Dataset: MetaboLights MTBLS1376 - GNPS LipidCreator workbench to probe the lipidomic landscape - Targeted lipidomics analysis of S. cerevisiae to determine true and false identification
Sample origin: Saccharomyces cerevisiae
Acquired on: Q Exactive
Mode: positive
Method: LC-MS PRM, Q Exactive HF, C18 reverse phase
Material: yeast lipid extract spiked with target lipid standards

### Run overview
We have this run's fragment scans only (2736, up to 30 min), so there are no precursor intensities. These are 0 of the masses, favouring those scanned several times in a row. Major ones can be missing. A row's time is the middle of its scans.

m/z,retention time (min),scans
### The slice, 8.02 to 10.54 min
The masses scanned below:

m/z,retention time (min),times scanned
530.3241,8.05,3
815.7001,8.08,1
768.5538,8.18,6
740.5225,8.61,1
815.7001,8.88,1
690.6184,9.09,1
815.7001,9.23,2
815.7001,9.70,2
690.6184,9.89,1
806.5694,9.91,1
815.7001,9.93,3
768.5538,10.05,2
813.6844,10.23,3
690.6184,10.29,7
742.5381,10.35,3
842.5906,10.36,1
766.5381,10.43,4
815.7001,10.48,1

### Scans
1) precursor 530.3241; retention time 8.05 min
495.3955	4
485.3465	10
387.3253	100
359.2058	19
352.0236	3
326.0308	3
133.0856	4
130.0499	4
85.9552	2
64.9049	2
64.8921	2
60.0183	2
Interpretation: Formula candidates: C27H49NO7P+ 0.80. If right, neutral C27H48NO7P, [M+H]+. Assuming C27H49NO7P+: peaks explained: 387.3253 C26H43O2+, 130.0499 C5H8NO3+. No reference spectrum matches.

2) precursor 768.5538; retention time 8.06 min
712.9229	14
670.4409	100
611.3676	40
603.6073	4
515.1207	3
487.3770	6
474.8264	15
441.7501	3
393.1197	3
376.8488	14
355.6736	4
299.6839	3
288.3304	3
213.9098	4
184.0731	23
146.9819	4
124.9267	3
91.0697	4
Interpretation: Ion formula probably C43H79NO8P+. A better scan would help confirm this.

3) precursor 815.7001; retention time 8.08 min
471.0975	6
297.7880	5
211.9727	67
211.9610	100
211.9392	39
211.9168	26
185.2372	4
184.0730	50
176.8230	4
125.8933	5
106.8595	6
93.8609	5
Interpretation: Lipid: SM 42:1;O2 (C47H95N2O6P, [M+H]+). Sum composition; the individual chains are not resolved.
Annotated peaks: 184.0730 = C5H15NO4P+

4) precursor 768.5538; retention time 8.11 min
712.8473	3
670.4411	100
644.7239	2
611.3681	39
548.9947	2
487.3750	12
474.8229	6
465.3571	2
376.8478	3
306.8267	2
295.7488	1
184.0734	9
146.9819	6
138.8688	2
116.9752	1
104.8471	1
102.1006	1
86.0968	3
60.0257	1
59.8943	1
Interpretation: Ion formula probably C43H79NO8P+. A better scan would help confirm this.

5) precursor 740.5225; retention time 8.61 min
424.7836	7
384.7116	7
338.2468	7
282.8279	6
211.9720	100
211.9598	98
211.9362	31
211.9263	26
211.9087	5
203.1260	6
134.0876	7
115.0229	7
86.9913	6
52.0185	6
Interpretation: Ion formula probably C41H75NO8P+.

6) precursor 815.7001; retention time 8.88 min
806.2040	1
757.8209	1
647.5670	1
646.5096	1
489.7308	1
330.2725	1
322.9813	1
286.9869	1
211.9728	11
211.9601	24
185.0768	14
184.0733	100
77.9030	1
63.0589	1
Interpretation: SM 42:1;O2, C47H95N2O6P, [M+H]+; sphingomyelin by its class-specific fragments.
Annotated peaks: 184.0733 = C5H15NO4P+

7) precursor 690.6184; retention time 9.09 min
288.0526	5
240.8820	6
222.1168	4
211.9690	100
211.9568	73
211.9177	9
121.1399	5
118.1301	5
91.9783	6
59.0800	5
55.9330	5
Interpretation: Reads as inorganic or metal-containing ion.

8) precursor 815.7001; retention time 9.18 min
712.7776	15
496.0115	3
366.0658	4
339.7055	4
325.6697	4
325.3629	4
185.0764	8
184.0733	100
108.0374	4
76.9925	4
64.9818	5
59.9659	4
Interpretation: sphingomyelin; SM 42:1;O2; C47H95N2O6P; [M+H]+.
Annotated peaks: 184.0733 = C5H15NO4P+

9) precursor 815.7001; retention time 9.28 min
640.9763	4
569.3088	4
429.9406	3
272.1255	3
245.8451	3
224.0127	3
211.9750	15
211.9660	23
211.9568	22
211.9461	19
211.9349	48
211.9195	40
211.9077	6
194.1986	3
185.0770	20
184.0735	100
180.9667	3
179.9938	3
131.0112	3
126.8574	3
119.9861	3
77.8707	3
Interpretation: Lipid: SM 42:1;O2 (C47H95N2O6P, [M+H]+).
Annotated peaks: 184.0735 = C5H15NO4P+

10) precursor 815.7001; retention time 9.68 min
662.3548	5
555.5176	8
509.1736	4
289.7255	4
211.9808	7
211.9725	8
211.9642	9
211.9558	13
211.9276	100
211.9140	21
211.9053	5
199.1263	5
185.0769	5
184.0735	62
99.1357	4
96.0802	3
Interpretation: SM 42:1;O2, C47H95N2O6P, [M+H]+; sphingomyelin by its class-specific fragments. Sum composition; the individual chains are not resolved.
Annotated peaks: 184.0735 = C5H15NO4P+

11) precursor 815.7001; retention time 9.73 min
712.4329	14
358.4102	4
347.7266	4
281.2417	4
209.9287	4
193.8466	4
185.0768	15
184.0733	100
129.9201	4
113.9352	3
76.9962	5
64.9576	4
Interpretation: sphingomyelin; SM 42:1;O2; C47H95N2O6P; [M+H]+.
Annotated peaks: 184.0733 = C5H15NO4P+

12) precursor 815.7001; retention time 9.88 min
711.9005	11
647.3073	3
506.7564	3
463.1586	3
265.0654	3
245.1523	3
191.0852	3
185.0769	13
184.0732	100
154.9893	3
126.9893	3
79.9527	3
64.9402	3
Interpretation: [M+H]+ of SM 42:1;O2, C47H95N2O6P (rule-based lipid annotation). Only the total of carbons and double bonds is known.
Annotated peaks: 184.0732 = C5H15NO4P+

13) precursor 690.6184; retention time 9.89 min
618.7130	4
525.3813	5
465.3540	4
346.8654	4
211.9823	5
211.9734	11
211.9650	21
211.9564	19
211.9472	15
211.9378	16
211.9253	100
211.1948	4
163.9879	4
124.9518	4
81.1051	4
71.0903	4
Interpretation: Reads as inorganic or metal-containing ion. A better scan would help confirm this.

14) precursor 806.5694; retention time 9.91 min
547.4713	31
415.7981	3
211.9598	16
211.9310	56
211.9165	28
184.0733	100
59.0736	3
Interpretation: Fragments are those of a phosphatidylcholine. Mass fits PC 38:6, C46H80NO8P, as [M+H]+.
Annotated peaks: 184.0733 = C5H15NO4P+ | 547.4713 = C35H63O4+

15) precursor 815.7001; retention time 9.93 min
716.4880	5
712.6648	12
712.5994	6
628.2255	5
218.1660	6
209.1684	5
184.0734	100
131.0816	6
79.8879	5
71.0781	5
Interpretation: SM 42:1;O2, C47H95N2O6P, [M+H]+; sphingomyelin by its class-specific fragments. Only the total of carbons and double bonds is known.
Annotated peaks: 131.0816 = C5H11N2O2+ | 184.0734 = C5H15NO4P+ | 712.5994 = C42H83NO5P+

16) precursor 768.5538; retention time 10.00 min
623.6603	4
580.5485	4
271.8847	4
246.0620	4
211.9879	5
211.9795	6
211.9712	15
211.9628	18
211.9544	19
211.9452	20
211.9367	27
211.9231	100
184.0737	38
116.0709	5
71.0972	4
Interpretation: Ion formula probably C43H79NO8P+. Some main peaks are unassigned, so the spectrum may be mixed.

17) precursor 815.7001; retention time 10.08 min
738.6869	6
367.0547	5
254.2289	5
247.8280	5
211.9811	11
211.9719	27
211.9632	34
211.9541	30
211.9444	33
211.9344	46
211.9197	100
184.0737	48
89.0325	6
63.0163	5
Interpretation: Ion formula C47H96N2O6P+; adduct and structure open. Some main peaks are unassigned, so the spectrum may be mixed.

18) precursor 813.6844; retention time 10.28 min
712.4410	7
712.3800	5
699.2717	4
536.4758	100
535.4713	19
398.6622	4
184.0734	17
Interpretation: Ion formula probably C47H94N2O6P+.

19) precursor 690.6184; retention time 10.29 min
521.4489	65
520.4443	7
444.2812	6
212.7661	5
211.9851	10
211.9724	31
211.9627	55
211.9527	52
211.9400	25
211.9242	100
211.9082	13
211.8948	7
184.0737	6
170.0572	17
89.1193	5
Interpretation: Reads as inorganic or metal-containing ion.

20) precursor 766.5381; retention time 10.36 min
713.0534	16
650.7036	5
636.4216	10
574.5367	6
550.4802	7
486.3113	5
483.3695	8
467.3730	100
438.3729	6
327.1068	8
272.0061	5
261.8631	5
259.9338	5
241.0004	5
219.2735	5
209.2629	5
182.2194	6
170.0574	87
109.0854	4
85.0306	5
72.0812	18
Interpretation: C43H77NO8P+; most likely C43H76NO8P as [M+H]+. No structure assigned.
Annotated peaks: 72.0812 = C4H10N+ | 170.0574 = C4H13NO4P+ | 438.3729 = C30H48NO+ | 467.3730 = C28H51O5+ | 574.5367 = C41H68N+

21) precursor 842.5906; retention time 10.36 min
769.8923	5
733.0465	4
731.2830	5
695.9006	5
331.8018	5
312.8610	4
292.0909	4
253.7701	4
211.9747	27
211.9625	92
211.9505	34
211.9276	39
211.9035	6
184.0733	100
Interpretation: Ion formula probably C46H85NO10P+. A better scan would help confirm this. Some main peaks are unassigned, so the spectrum may be mixed.

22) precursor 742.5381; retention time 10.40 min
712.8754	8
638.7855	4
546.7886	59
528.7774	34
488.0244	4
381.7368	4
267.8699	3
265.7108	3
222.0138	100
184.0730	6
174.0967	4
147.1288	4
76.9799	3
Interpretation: Ion formula probably C41H77NO8P+. This spectrum alone may not be enough to confirm it.

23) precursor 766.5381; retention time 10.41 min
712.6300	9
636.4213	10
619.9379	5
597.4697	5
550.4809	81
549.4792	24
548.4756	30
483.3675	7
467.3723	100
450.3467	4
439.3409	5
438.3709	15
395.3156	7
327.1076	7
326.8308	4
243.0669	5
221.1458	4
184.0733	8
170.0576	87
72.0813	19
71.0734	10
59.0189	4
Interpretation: [M+H]+ of C43H76NO8P; a weak lead is CCC=CCC=CCC=CCCCCCCCC(=O)OC(COC(=O)CCCCCCCC=CCC=CCCCCC)COP(=O)(O)OCCN(C)C or something close to it. Class: Glycerophospholipids.
Annotated peaks: 72.0813 = C4H10N+ | 170.0576 = C4H13NO4P+ | 184.0733 = C5H15NO4P+ | 395.3156 = C24H43O4+ | 438.3709 = C23H53NO4P+ | 439.3409 = C26H47O5+ | 467.3723 = C28H51O5+

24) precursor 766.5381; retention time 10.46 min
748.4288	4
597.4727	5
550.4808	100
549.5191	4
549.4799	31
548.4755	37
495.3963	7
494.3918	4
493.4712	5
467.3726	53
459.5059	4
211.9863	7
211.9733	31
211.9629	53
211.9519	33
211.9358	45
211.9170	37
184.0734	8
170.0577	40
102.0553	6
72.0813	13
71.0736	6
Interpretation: Ion formula probably C43H77NO8P+.

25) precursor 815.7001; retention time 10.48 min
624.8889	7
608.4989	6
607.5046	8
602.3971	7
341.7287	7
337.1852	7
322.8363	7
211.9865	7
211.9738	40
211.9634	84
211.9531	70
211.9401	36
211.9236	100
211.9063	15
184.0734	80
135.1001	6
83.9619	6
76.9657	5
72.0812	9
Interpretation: Lipid: SM 42:1;O2 (C47H95N2O6P, [M+H]+).
Annotated peaks: 72.0812 = C4H10N+ | 184.0734 = C5H15NO4P+

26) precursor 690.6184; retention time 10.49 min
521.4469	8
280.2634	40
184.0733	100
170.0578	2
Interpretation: Reads as inorganic or metal-containing ion. A better scan would help confirm this.

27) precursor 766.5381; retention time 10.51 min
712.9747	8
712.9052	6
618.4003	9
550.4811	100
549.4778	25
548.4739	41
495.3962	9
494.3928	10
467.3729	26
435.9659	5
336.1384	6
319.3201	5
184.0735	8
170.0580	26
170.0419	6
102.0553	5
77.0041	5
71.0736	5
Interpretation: Ion formula C43H77NO8P+; adduct and structure open.

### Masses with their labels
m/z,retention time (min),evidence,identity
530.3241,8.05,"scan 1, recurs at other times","unknown (perhaps background, or a peak's tail)"
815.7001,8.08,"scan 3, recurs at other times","SM 42:1;O2, C47H95N2O6P [M+H]+ (perhaps background, or a peak's tail)"
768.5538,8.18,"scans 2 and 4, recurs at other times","tentatively C43H79NO8P+ (perhaps background, or a peak's tail)"
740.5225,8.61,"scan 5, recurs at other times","tentatively C41H75NO8P+ (perhaps background, or a peak's tail)"
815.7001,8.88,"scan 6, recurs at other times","SM 42:1;O2, C47H95N2O6P [M+H]+ (perhaps background, or a peak's tail)"
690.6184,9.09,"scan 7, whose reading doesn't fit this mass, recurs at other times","unknown (perhaps background, or a peak's tail)"
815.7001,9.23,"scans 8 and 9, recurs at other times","SM 42:1;O2, C47H95N2O6P [M+H]+ (perhaps background, or a peak's tail)"
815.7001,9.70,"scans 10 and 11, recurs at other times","SM 42:1;O2, C47H95N2O6P [M+H]+ (perhaps background, or a peak's tail)"
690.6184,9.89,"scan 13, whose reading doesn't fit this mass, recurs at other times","unknown (perhaps background, or a peak's tail)"
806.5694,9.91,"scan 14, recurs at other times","PC 38:6, C46H80NO8P [M+H]+ (perhaps background, or a peak's tail)"
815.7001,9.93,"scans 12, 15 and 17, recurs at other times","SM 42:1;O2, C47H95N2O6P [M+H]+ (perhaps background, or a peak's tail)"
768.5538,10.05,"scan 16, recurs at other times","tentatively C43H79NO8P+ (the spectrum may be mixed) (perhaps background, or a peak's tail)"
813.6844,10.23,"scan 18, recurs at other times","tentatively C47H94N2O6P+ (perhaps background, or a peak's tail)"
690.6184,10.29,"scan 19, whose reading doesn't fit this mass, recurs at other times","unknown (perhaps background, or a peak's tail)"
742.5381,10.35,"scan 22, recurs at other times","tentatively C41H77NO8P+ (perhaps background, or a peak's tail)"
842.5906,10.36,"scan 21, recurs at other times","tentatively C46H85NO10P+ (the spectrum may be mixed) (perhaps background, or a peak's tail)"
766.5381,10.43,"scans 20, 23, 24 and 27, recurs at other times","tentatively CCC=CCC=CCC=CCCCCCCCC(=O)OC(COC(=O)CCCCCCCC=CCC=CCCCCC)COP(=O)(O)OCCN(C)C or an isomer, C43H76NO8P [M+H]+ (perhaps background, or a peak's tail)"
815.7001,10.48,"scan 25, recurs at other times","SM 42:1;O2, C47H95N2O6P [M+H]+ (perhaps background, or a peak's tail)"